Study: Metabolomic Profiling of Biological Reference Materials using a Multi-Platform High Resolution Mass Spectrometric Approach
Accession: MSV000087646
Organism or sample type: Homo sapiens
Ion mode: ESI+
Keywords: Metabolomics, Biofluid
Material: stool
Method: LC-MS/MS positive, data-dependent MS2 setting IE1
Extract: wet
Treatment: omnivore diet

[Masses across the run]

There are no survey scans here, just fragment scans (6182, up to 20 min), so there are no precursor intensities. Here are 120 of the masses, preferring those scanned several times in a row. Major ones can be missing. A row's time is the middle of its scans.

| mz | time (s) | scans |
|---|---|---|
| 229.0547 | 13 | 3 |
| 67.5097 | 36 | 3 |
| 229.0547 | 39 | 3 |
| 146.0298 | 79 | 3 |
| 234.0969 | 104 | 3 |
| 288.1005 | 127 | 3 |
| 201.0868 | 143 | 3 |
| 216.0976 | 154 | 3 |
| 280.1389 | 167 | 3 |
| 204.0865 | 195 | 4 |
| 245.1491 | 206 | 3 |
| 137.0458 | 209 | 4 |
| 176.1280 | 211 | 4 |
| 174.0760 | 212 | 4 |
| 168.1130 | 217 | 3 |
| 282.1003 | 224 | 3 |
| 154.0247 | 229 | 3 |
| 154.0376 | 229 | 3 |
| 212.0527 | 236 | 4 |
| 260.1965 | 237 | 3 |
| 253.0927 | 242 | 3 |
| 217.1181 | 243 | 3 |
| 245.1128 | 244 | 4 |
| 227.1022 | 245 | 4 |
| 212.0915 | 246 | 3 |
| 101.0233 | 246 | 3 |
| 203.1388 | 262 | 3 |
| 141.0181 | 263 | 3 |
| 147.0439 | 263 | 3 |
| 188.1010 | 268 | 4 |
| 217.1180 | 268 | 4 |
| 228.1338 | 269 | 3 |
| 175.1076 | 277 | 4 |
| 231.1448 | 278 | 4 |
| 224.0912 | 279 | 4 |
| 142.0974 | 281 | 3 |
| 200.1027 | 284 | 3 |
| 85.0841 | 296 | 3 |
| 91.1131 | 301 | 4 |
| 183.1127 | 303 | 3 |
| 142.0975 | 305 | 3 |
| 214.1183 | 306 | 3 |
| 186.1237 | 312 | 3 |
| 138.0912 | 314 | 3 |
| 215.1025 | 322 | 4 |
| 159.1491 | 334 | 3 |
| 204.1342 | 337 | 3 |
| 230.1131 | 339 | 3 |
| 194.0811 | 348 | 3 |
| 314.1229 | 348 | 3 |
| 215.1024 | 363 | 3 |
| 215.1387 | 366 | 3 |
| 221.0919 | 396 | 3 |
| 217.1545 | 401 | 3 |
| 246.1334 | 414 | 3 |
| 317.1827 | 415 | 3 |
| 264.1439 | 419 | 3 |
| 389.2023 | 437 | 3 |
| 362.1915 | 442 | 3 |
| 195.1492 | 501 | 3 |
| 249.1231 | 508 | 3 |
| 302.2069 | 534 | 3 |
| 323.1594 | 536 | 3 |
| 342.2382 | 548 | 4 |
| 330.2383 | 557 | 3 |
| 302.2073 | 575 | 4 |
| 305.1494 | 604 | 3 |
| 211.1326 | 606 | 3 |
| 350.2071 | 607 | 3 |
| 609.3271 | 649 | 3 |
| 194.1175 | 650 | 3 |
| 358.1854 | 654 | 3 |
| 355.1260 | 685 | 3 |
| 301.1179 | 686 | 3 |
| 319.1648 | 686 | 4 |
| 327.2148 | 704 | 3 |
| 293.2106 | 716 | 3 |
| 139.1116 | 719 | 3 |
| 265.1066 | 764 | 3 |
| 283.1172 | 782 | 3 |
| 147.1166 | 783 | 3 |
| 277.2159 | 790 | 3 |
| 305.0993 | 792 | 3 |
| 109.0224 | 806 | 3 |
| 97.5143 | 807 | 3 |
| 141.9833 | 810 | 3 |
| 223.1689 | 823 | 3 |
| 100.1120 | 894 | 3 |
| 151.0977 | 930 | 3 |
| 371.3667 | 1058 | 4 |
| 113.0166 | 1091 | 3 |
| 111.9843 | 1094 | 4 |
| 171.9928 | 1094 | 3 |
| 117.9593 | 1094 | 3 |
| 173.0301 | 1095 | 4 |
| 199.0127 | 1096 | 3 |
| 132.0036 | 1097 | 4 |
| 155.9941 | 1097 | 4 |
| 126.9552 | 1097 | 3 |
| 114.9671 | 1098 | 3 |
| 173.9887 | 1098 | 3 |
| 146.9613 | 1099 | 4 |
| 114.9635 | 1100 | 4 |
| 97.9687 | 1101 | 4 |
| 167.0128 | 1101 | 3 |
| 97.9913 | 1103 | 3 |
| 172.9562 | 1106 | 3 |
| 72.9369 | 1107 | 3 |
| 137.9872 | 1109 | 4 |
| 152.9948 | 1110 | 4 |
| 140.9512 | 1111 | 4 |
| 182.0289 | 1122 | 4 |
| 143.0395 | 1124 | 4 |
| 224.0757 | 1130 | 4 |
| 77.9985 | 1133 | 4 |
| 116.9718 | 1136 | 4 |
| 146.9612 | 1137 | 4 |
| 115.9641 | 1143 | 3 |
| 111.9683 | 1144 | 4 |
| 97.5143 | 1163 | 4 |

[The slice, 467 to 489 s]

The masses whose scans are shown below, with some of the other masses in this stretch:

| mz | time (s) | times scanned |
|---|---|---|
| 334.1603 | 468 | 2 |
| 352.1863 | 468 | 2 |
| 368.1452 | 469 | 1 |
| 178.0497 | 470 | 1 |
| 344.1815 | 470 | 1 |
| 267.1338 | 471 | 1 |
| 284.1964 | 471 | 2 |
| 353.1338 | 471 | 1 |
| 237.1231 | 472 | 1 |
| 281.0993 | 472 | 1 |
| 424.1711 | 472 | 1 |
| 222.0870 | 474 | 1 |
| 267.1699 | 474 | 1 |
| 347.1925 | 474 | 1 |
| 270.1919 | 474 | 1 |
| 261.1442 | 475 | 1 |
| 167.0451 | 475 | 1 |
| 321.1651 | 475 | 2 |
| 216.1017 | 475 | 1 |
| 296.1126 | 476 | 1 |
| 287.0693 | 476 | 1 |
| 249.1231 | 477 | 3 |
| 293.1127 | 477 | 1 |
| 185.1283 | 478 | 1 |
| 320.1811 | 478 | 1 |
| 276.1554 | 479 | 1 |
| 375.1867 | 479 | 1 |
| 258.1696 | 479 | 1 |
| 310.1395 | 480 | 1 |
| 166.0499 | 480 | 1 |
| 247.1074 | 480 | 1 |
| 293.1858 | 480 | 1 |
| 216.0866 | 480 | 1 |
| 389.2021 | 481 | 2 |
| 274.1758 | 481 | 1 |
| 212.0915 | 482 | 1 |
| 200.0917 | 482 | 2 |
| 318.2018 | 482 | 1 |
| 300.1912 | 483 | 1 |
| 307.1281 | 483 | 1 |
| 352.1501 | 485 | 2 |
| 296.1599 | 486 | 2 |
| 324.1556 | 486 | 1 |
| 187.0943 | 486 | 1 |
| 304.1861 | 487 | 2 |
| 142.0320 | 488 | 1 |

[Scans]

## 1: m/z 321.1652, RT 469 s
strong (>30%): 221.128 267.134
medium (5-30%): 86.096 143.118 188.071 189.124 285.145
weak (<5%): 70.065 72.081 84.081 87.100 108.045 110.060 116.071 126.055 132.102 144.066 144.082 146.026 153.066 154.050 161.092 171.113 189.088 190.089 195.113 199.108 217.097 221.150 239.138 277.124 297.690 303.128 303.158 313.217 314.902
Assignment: Assigned product ions: 267.134 C13H19N2O4+, 221.128 C12H17N2O2+. Ion formula probably C13H25N2O7+.

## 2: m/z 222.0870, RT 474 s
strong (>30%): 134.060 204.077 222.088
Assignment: The ion is C10H12N3O3+.

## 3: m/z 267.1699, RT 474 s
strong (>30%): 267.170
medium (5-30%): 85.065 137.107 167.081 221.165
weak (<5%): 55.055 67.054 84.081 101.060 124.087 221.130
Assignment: Assigned ions: 167.081 C8H11N2O2+, 137.107 C8H13N2+, 85.065 C5H9O+. Likely formula C14H22N2O3 ([M+H]+, ion C14H23N2O3+).
Possible structures for C14H22N2O3 [M+H]+ (probability): 22% Bucolome, CCCCC1C(=O)NC(=O)N(C2CCCCC2)C1=O; 78% none of these

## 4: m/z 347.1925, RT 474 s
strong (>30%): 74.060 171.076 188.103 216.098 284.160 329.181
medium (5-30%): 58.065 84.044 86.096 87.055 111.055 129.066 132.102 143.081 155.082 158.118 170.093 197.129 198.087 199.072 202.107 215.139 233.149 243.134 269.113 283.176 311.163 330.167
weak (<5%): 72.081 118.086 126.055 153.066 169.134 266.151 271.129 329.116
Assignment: Assigned product ions: 329.181 C14H25N4O5+, 284.160 C13H22N3O4+, 216.098 C8H14N3O4+, 188.103 C7H14N3O3+, 171.076 C7H11N2O3+, 74.060 C3H8NO+. Likely formula C14H26N4O6 ([M+H]+, ion C14H27N4O6+).

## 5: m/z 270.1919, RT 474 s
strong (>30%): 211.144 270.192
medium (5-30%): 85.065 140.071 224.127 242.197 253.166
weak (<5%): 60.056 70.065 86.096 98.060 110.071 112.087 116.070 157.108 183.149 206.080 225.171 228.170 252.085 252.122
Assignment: Assigned ions: 211.144 C11H19N2O2+, 140.071 C7H10NO2+. Likely formula C12H23N5O2 ([M+H]+, ion C12H24N5O2+). Class: Carboxylic acids and derivatives.
Possible structures for C12H23N5O2 [M+H]+ (probability): 45% cyclo(L-Leu-Arg), CC(C)CC1NC(=O)C(CCCNC(=N)N)NC1=O; 4% CCC(C)C1NC(=O)C(CCCNC(=N)N)NC1=O (in silico); 51% none of these

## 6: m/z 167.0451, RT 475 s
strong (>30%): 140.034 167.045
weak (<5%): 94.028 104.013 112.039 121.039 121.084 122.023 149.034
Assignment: Likely formula C7H6N2O3 ([M+H]+, ion C7H7N2O3+). Class: Pyridines and derivatives.
Possible structures for C7H6N2O3 [M+H]+ (probability): 9% 2-carbamoylpyridine-4-carboxylic acid, NC(=O)c1cc(C(=O)O)ccn1; 6% 6-carbamoylpyridine-2-carboxylic acid, NC(=O)c1cccc(C(=O)O)n1; 85% none of these

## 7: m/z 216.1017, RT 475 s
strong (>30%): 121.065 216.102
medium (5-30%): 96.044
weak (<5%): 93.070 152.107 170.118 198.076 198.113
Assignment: Fragment formulas: 121.065 C8H9O+, 96.044 C5H6NO+. Likely formula C13H13NO2 ([M+H]+, ion C13H14NO2+).

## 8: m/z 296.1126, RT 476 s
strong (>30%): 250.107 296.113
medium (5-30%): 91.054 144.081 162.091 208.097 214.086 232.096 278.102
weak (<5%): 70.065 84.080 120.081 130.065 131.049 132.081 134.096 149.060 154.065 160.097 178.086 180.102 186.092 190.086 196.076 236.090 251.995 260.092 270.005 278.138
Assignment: Fragment formulas: 250.107 C13H16NO4+, 208.097 C11H14NO3+. Likely formula C14H17NO6 ([M+H]+, ion C14H18NO6+). Class: Carboxylic acids and derivatives.

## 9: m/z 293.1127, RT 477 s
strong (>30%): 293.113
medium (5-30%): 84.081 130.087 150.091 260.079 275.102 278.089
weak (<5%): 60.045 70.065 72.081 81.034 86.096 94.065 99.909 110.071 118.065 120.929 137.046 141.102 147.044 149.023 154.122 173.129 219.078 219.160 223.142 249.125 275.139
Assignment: Peaks explained: 275.102 C14H15N2O4+, 150.091 C9H12NO+, 130.087 C6H12NO2+, 84.081 C5H10N+, 81.034 C5H5O+, 70.065 C4H8N+. Likely formula C14H16N2O5 ([M+H]+, ion C14H17N2O5+).

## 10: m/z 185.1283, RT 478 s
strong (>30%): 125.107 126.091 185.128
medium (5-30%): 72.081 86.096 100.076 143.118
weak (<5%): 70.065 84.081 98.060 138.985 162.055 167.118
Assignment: Peaks explained: 143.118 C7H15N2O+, 126.091 C7H12NO+, 125.107 C7H13N2+, 100.076 C5H10NO+, 86.096 C5H12N+, 72.081 C4H10N+. The ion is C9H17N2O2+.

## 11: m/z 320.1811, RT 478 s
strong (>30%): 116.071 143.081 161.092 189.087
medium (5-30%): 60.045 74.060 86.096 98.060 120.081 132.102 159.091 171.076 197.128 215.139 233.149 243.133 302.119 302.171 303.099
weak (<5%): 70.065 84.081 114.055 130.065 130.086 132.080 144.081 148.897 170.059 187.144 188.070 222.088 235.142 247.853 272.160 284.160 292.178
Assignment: Peaks explained: 189.087 C7H13N2O4+, 161.092 C6H13N2O3+. Likely formula C13H25N3O6 ([M+H]+, ion C13H26N3O6+). Class: Carboxylic acids and derivatives.

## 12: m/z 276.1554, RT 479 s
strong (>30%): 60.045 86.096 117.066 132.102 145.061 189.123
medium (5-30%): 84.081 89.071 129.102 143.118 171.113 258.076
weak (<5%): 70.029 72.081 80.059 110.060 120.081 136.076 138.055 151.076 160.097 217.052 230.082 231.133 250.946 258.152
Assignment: Fragments: 189.123 C8H17N2O3+, 145.061 C5H9N2O3+, 132.102 C6H14NO2+, 117.066 C4H9N2O2+, 86.096 C5H12N+, 60.045 C2H6NO+. Likely formula C11H21N3O5 ([M+H]+, ion C11H22N3O5+). Class: Carboxylic acids and derivatives.
Possible structures for C11H21N3O5 [M+H]+ (probability): 45% Ser-Gly-Leu, CC(C)CC(NC(=O)CNC(=O)C(N)CO)C(=O)O; 5% Ser-Gly-Ile, CCC(C)C(NC(=O)CNC(=O)C(N)CO)C(=O)O; 50% none of these

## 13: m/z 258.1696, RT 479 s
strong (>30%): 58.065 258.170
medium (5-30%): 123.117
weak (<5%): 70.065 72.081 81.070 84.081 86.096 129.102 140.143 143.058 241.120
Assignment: Assigned product ions: 140.143 C9H18N+, 123.117 C9H15+, 58.065 C3H8N+. Likely formula C13H23NO4 ([M+H]+, ion C13H24NO4+).
Possible structures for C13H23NO4 [M+H]+ (probability): 39% 4-oxo-4-(2,2,6,6-tetramethylpiperidin-4-yl)oxybutanoic acid, CC1(C)CC(OC(=O)CCC(=O)O)CC(C)(C)N1; 7% COC(=O)CC(=O)OC1CC(C)(C)NC(C)(C)C1; 54% none of these

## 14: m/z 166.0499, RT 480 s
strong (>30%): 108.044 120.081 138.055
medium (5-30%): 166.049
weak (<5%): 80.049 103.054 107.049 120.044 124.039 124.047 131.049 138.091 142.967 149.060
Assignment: Neutral losses: CO to 138.055. Fragments: 138.055 C7H8NO2+, 108.044 C6H6NO+. Likely formula C8H7NO3 ([M+H]+, ion C8H8NO3+).

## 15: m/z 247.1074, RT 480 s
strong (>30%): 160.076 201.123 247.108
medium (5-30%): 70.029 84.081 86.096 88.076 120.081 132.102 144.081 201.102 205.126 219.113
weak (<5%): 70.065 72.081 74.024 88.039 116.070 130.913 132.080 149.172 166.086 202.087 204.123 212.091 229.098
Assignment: Fragment formulas: 201.102 C12H13N2O+, 160.076 C10H10NO+, 144.081 C10H10N+. The ion is C13H15N2O3+.

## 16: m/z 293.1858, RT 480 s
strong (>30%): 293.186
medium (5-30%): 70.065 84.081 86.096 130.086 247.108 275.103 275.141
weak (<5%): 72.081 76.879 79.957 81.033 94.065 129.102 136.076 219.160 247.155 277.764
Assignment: Assigned product ions: 130.086 C6H12NO2+, 86.096 C5H12N+, 84.081 C5H10N+. Likely formula C16H24N2O3 ([M+H]+, ion C16H25N2O3+).

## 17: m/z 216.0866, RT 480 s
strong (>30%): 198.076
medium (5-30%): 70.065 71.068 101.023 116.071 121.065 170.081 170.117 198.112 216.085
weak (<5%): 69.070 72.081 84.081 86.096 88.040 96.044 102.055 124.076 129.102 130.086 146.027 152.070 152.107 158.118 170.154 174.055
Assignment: Assigned product ions: 198.076 C9H12NO4+, 170.081 C8H12NO3+, 116.071 C5H10NO2+, 70.065 C4H8N+. The ion is C9H14NO5+. Class: Carboxylic acids and derivatives.

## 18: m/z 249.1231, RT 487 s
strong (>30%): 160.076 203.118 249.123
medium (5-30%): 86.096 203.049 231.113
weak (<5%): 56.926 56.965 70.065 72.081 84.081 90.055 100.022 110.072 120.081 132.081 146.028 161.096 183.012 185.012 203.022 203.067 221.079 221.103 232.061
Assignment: Fragments: 203.118 C12H15N2O+, 160.076 C10H10NO+. The ion is C13H17N2O3+.

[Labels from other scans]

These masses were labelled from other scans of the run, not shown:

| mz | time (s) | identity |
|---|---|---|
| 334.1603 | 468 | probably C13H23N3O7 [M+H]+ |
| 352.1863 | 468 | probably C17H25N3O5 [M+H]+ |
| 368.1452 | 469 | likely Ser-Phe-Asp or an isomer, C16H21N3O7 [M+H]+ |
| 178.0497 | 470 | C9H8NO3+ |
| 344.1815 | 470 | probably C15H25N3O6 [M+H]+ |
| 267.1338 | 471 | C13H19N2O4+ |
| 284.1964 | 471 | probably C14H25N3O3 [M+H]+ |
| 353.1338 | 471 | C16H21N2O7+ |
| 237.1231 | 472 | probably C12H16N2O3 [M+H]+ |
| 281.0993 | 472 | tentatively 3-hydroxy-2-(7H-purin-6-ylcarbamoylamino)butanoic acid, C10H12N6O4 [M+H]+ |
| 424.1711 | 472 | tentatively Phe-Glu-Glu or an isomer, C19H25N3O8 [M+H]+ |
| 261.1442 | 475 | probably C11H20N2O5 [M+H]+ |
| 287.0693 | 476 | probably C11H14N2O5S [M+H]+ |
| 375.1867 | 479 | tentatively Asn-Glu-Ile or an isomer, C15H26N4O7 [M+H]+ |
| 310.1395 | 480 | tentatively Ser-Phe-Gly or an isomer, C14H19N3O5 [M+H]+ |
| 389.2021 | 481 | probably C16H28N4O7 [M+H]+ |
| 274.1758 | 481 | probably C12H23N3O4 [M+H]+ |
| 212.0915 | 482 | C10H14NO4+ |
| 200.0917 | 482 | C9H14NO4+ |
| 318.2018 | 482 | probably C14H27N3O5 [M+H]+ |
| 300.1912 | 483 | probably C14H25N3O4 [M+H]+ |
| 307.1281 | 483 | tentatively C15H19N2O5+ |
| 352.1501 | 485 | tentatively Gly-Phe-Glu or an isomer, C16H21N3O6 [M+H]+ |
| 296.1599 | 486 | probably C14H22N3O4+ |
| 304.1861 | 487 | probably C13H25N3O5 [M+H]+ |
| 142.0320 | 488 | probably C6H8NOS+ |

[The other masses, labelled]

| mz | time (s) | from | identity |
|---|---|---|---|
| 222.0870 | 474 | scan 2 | C10H12N3O3+ |
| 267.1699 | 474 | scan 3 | probably C14H22N2O3 [M+H]+ |
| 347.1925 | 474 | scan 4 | probably C14H26N4O6 [M+H]+ |
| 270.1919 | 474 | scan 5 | probably C12H23N5O2 [M+H]+ |
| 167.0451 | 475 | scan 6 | probably C7H6N2O3 [M+H]+ |
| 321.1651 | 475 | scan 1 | tentatively C13H25N2O7+ |
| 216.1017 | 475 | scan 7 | probably C13H13NO2 [M+H]+ |
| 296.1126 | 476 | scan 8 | probably C14H17NO6 [M+H]+ |
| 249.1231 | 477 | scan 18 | C13H17N2O3+ |
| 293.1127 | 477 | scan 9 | probably C14H16N2O5 [M+H]+ |
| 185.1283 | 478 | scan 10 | C9H17N2O2+ |
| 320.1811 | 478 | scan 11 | probably C13H25N3O6 [M+H]+ |
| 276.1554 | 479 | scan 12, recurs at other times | probably C11H21N3O5 [M+H]+ (perhaps background, or a peak's tail) |
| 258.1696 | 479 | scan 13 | probably C13H23NO4 [M+H]+ |
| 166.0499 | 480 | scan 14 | probably C8H7NO3 [M+H]+ |
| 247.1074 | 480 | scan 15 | C13H15N2O3+ |
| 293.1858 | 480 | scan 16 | probably C16H24N2O3 [M+H]+ |
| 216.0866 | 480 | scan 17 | C9H14NO5+ |
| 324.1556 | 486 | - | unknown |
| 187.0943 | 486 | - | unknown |